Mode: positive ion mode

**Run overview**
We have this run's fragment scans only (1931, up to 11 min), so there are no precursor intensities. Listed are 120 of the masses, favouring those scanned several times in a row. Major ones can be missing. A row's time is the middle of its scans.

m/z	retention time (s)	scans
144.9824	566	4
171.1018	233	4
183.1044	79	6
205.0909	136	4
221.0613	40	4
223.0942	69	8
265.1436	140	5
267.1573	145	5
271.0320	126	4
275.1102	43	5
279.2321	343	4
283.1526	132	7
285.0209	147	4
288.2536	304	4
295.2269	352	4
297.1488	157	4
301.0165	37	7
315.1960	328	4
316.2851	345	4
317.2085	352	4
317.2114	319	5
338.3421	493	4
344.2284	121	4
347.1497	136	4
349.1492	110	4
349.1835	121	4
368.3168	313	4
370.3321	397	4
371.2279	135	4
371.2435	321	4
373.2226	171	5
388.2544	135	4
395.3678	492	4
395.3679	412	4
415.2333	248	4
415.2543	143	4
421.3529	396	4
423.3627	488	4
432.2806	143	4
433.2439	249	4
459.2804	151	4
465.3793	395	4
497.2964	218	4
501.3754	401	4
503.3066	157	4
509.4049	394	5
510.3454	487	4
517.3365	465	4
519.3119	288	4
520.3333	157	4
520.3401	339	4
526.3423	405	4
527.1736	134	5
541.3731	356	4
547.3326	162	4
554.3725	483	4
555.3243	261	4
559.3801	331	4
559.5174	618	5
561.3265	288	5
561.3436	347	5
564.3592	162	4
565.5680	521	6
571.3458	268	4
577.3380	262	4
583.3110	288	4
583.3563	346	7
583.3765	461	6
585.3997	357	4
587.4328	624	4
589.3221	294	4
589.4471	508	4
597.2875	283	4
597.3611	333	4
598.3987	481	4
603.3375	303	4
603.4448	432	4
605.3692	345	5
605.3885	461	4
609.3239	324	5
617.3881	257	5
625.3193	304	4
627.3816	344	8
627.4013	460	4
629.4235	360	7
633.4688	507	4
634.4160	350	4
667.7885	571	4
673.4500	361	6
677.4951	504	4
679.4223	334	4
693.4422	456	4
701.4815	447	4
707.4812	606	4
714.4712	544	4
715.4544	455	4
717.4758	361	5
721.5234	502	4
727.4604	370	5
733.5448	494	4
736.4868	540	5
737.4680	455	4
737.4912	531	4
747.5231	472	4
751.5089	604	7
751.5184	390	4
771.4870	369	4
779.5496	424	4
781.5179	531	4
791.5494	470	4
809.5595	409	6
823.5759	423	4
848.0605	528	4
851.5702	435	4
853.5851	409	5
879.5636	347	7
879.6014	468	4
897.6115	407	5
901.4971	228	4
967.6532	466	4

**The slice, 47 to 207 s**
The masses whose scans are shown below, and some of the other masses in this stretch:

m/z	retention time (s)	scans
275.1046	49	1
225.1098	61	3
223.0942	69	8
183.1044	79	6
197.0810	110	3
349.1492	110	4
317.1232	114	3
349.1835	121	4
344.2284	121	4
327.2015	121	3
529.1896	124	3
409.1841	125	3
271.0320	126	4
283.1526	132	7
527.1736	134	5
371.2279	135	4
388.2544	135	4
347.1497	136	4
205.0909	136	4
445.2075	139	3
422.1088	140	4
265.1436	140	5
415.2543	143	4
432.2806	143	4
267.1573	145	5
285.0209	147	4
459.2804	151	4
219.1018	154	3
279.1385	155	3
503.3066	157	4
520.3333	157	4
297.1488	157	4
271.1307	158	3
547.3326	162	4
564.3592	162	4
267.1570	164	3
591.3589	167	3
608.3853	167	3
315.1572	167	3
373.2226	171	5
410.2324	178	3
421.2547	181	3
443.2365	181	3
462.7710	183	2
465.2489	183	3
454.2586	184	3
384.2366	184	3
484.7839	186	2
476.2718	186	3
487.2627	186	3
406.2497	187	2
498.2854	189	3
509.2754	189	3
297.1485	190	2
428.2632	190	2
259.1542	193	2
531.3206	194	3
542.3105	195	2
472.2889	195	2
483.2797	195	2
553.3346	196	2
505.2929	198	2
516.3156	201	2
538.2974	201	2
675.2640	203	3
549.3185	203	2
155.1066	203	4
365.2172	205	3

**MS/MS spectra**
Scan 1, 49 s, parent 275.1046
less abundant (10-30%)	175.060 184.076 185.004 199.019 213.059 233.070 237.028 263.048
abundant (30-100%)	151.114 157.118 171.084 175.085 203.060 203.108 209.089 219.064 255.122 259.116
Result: No annotation.

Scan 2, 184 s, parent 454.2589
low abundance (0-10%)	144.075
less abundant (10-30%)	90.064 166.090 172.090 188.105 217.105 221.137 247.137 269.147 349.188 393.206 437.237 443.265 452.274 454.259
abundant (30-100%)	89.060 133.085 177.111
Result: By mass alone: 89.060 C4H9O2+.

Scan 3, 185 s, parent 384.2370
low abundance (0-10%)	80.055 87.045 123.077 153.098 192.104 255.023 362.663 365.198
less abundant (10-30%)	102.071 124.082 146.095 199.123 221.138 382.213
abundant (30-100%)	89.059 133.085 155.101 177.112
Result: Ion formula probably C20H34NO6+. This scan alone may not settle the call. (p = 0.87).
Assigned peaks:
  221.138 C10H21O5+
  177.112 C8H17O4+
  133.085 C6H13O3+
  89.059 C4H9O2+

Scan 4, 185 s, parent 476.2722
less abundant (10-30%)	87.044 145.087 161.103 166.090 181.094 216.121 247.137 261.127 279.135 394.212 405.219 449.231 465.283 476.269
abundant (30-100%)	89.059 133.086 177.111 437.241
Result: By mass alone: 133.086 C6H13O3+, 89.059 C4H9O2+, 87.044 C4H7O2+.

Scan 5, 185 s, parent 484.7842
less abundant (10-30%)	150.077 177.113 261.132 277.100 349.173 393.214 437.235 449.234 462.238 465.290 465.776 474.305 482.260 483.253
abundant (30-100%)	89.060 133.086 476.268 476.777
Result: By mass alone: 133.086 C6H13O3+, 89.060 C4H9O2+.

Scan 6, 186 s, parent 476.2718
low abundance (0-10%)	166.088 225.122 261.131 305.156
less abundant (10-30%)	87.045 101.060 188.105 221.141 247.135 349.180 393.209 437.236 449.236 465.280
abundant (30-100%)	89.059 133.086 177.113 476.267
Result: By mass alone: 133.086 C6H13O3+, 101.060 C5H9O2+, 89.059 C4H9O2+, 87.045 C4H7O2+.

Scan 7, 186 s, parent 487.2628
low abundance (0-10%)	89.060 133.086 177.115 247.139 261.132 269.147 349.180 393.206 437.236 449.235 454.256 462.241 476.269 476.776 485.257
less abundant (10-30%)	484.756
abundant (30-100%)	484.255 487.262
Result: By mass alone: 133.086 C6H13O3+, 89.060 C4H9O2+.

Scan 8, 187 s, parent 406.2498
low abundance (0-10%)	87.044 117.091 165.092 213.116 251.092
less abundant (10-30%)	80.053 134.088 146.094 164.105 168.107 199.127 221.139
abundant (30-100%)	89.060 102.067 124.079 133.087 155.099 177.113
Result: By mass alone: 117.091 C6H13O2+, 89.060 C4H9O2+, 87.044 C4H7O2+.

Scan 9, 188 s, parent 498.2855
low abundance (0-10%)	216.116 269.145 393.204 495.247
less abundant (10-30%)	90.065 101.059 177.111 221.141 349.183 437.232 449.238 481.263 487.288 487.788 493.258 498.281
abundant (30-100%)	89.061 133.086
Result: Ion formula probably C29H40NO6+. This scan alone may not settle the call. (p = 0.81).
Assigned peaks:
  498.281 C29H40NO6+ (precursor)
  437.232 C27H33O5+ (loss of C2H7NO)
  393.204 C25H29O4+
  349.183 C26H23N+•
  101.059 C5H9O2+

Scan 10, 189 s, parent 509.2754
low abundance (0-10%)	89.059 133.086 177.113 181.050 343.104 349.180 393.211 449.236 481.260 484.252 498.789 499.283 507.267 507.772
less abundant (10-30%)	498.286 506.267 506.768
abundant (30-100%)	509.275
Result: By mass alone: 133.086 C6H13O3+, 89.059 C4H9O2+.

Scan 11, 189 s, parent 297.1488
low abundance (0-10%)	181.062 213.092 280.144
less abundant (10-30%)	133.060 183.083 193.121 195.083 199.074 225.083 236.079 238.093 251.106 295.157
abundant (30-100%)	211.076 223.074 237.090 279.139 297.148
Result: Composition C19H21O3+; not identified further.

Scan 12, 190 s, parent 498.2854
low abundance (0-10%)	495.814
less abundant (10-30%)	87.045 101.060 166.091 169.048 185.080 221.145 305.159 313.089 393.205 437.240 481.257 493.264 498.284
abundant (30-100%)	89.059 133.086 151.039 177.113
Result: Ion formula probably C29H40NO6+. This scan alone may not settle the call. (p = 0.72).
Assigned peaks:
  498.284 C29H40NO6+ (precursor)
  481.257 C29H37O6+ (loss of NH3)
  393.205 C25H29O4+
  185.080 C9H13O4+
  151.039 C8H7O3+
  101.060 C5H9O2+

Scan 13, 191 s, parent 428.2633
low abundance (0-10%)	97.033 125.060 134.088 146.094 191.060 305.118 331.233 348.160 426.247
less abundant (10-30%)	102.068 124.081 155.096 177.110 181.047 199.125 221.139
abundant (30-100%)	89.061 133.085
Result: Ion formula probably C22H38NO7+. This scan alone may not settle the call.

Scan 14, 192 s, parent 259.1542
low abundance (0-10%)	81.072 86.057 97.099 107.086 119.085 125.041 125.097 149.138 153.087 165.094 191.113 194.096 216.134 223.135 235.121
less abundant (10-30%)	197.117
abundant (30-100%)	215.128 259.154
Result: Ion formula probably C13H23O5+. This scan alone may not settle the call.

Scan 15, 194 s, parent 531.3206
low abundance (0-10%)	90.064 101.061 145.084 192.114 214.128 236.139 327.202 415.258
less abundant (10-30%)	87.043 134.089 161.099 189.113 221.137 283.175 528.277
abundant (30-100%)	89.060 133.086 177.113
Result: By mass alone: 133.086 C6H13O3+, 89.060 C4H9O2+, 87.043 C4H7O2+.

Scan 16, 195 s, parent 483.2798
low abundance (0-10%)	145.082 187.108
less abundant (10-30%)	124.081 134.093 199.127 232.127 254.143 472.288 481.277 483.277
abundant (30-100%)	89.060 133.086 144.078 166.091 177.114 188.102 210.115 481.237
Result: Ion formula probably C22H43O11+. Another ion of the same compound would help confirm this. Much of the strong signal is not assigned to this ion.

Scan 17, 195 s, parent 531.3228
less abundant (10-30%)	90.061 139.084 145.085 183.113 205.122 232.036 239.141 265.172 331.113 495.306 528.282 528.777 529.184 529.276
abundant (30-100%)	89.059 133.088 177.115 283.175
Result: By mass alone: 89.059 C4H9O2+.

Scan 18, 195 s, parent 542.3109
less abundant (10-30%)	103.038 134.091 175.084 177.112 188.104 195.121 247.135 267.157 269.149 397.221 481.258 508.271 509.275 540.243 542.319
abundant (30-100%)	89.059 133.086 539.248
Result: By mass alone: 133.086 C6H13O3+, 89.059 C4H9O2+.

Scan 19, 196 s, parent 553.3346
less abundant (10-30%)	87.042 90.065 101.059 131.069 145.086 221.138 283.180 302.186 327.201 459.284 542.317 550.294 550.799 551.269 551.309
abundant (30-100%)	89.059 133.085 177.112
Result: By mass alone: 145.086 C7H13O3+, 89.059 C4H9O2+.

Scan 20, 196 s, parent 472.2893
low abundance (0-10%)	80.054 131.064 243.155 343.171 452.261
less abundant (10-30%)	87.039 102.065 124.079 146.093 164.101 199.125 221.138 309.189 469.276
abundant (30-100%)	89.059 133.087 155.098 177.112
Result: Ion formula probably C24H42NO8+. This scan alone may not settle the call. (p = 0.78).
Assigned peaks:
  309.189 C14H29O7+
  221.138 C10H21O5+
  177.112 C8H17O4+
  133.087 C6H13O3+
  89.059 C4H9O2+

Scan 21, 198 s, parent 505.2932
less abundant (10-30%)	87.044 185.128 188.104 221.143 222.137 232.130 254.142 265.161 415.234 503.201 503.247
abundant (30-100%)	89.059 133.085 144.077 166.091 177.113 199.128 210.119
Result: By mass alone: 144.077 C5H10N3O2+, 89.059 C4H9O2+, 87.044 C4H7O2+.

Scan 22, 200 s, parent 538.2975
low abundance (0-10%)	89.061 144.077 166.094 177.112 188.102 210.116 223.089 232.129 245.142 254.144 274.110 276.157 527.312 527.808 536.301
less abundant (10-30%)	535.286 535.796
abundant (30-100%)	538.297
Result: Ion formula probably C26H45NNaO9+. Another ion of the same compound would help confirm this.

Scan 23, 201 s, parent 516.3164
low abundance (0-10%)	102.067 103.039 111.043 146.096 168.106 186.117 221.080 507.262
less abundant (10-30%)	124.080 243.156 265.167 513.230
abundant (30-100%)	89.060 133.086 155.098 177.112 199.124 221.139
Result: Ion formula probably C26H46NO9+. This scan alone may not settle the call. (p = 0.78).
Assigned peaks:
  265.167 C15H23NO3+•
  221.080 C12H13O4+
  177.112 C8H17O4+
  146.096 C10H12N+
  133.086 C6H13O3+
  111.043 C6H7O2+
  103.039 C4H7O3+
  89.060 C4H9O2+

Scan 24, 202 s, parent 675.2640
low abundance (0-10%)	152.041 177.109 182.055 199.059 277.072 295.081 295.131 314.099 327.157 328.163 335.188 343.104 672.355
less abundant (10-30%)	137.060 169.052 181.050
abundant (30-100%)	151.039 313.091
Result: Ion formula probably C34H43O14+. This scan alone may not settle the call. (p = 0.85).
Chance of each structure for C34H42O14 [M+H]+:
  COc1cc(CC(CO)C(CO)Cc2ccc(OC3OC(COC(=O)c4ccc(O)c(OC)c4)C(O)C(O)C3O)c(OC)c2)ccc1O (15%)
  none of these (85%)
Assigned peaks:
  313.091 C14H17O8+
  295.081 C14H15O7+
  151.039 C8H7O3+
  137.060 C8H9O2+

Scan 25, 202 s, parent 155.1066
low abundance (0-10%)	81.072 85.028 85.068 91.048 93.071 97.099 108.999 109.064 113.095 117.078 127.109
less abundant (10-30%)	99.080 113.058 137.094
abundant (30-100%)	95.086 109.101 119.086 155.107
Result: C9H15O2+; most likely C9H14O2 as [M+H]+. No structure assigned. (p = 0.90).
Chance of each structure for C9H14O2 [M+H]+:
  5-pent-1-enyloxolan-2-one, CCCC=CC1CCC(=O)O1 (14%)
  5-(3-methylbut-1-enyl)oxolan-2-one, CC(C)C=CC1CCC(=O)O1 (4%)
  none of these (82%)
Assigned peaks:
  155.107 C9H15O2+ (precursor)
  119.086 C9H11+ (loss of 2 H2O)
  113.095 C7H13O+ (loss of C2H2O)
  109.101 C8H13+ (loss of CH2O2)
  109.064 C7H9O+ (loss of C2H6O)
  99.080 C6H11O+ (loss of C3H4O)
  95.086 C7H11+ (loss of C2H4O2)
  93.071 C7H9+ (loss of C2H6O2)
  85.028 C4H5O2+ (loss of C5H10)

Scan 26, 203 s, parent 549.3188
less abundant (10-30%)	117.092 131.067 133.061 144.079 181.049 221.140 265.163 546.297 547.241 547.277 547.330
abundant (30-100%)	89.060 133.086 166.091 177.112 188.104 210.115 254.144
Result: By mass alone: 133.086 C6H13O3+, 89.060 C4H9O2+.

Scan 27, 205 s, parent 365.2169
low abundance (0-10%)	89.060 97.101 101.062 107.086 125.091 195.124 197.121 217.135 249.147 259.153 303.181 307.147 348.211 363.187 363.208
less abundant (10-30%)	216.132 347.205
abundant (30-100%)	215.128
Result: C17H33O8+; most likely C17H32O8 as [M+H]+. No structure assigned. (p = 0.98).
Chance of each structure for C17H32O8 [M+H]+:
  O=C(O)CCCCCCCC(=O)OCCOCCOCCOCCO (in silico) (20%)
  bis[2-(2-hydroxyethoxy)ethyl] nonanedioate, O=C(CCCCCCCC(=O)OCCOCCO)OCCOCCO (3%)
  none of these (77%)
Assigned peaks:
  347.205 C17H31O7+ (loss of H2O)
  215.128 C11H19O4+

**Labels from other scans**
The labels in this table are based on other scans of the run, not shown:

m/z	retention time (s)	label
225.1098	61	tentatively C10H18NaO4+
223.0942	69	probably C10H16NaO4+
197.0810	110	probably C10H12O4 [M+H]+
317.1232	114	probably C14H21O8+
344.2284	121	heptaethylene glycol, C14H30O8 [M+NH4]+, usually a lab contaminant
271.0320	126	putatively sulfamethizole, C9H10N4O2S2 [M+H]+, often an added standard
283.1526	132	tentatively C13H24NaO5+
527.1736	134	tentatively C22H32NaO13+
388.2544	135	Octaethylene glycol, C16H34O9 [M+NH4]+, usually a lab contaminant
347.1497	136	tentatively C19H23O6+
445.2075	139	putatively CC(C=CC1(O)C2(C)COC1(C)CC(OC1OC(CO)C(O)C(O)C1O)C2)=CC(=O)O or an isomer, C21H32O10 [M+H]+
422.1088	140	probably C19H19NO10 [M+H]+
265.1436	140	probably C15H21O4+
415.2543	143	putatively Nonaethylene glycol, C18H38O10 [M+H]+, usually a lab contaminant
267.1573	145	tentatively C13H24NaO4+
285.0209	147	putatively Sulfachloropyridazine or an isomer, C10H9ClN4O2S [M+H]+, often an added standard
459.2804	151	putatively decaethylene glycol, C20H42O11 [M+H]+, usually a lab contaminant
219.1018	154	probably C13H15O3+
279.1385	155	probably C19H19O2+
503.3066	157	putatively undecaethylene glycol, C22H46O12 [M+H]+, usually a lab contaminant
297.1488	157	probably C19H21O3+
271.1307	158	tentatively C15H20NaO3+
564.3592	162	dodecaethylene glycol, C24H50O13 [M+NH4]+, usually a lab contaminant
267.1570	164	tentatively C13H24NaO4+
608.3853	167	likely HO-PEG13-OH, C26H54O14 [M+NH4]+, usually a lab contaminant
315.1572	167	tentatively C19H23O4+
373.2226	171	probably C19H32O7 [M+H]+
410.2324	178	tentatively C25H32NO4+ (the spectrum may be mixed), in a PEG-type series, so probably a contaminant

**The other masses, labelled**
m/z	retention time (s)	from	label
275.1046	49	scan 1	unknown
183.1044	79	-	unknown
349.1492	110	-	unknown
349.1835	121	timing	probably [M+Na]+ of the molecule that gives 344.2284 (heptaethylene glycol), usually a lab contaminant
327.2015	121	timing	probably [M+H]+ of the molecule that gives 344.2284 (heptaethylene glycol), usually a lab contaminant
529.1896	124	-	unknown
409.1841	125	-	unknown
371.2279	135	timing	probably [M+H]+ of the molecule that gives 388.2544 (Octaethylene glycol), usually a lab contaminant
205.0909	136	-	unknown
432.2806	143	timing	probably [M+NH4]+ of the molecule that gives 415.2543 (putatively Nonaethylene glycol), usually a lab contaminant
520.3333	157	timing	probably [M+NH4]+ of the molecule that gives 503.3066 (putatively undecaethylene glycol), usually a lab contaminant
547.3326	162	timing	probably [M+H]+ of the molecule that gives 564.3592 (dodecaethylene glycol), usually a lab contaminant
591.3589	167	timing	probably [M+H]+ of the molecule that gives 608.3853 (likely HO-PEG13-OH), usually a lab contaminant
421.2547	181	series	likely a PEG-type polymer or detergent, in a series with steps of C2H4O
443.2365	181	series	likely a PEG-type polymer or detergent, in a series with steps of C2H4O
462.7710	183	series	likely a PEG-type polymer or detergent, in a series with steps of C2H4O
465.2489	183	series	likely a PEG-type polymer or detergent, in a series with steps of C2H4O
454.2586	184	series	likely a PEG-type polymer or detergent, in a series with steps of C2H4O
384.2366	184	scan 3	tentatively C20H34NO6+, in a PEG-type series, so probably a contaminant
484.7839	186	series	likely a PEG-type polymer or detergent, in a series with steps of C2H4O
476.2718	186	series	likely a PEG-type polymer or detergent, in a series with steps of C2H4O
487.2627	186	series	likely a PEG-type polymer or detergent, in a series with steps of C2H4O
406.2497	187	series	likely a PEG-type polymer or detergent, in a series with steps of C2H4O
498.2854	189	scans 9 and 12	tentatively C29H40NO6+, in a PEG-type series, so probably a contaminant
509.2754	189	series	likely a PEG-type polymer or detergent, in a series with steps of C2H4O
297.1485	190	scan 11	probably C19H21O3+
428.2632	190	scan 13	tentatively C22H38NO7+, in a PEG-type series, so probably a contaminant
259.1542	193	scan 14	tentatively C13H23O5+
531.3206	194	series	likely a PEG-type polymer or detergent, in a series with steps of C2H4O
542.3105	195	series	likely a PEG-type polymer or detergent, in a series with steps of C2H4O
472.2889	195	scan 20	tentatively C24H42NO8+, in a PEG-type series, so probably a contaminant
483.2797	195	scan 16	tentatively C22H43O11+ (the spectrum may be mixed), in a PEG-type series, so probably a contaminant
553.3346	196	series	likely a PEG-type polymer or detergent, in a series with steps of C2H4O
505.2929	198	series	likely a PEG-type polymer or detergent, in a series with steps of C2H4O
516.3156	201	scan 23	tentatively C26H46NO9+, in a PEG-type series, so probably a contaminant
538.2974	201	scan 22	tentatively C26H45NNaO9+, in a PEG-type series, so probably a contaminant
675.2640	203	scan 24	tentatively C34H43O14+
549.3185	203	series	likely a PEG-type polymer or detergent, in a series with steps of C2H4O
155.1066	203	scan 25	probably C9H14O2 [M+H]+
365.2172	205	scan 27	probably C17H32O8 [M+H]+, in a PEG-type series, so probably a contaminant

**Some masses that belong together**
- At 121 s, 3 masses probably come from one molecule, heptaethylene glycol (C14H30O8), usually a lab contaminant: 344.2284 [M+NH4]+, 327.2015 [M+H]+ and 349.1835 [M+Na]+.
- At 135 s, 2 masses probably come from one molecule, Octaethylene glycol (C16H34O9), usually a lab contaminant: 388.2544 [M+NH4]+ and 371.2279 [M+H]+.
- At 143 s, 2 masses probably come from one molecule, putatively Nonaethylene glycol (C18H38O10), usually a lab contaminant: 415.2543 [M+H]+ and 432.2806 [M+NH4]+.
- At 157 s, 2 masses probably come from one molecule, putatively undecaethylene glycol (C22H46O12), usually a lab contaminant: 503.3066 [M+H]+ and 520.3333 [M+NH4]+.
- At 162 s, 2 masses probably come from one molecule, dodecaethylene glycol (C24H50O13), usually a lab contaminant: 564.3592 [M+NH4]+ and 547.3326 [M+H]+.
- At 167 s, 2 masses probably come from one molecule, likely HO-PEG13-OH (C26H54O14), usually a lab contaminant: 608.3853 [M+NH4]+ and 591.3589 [M+H]+.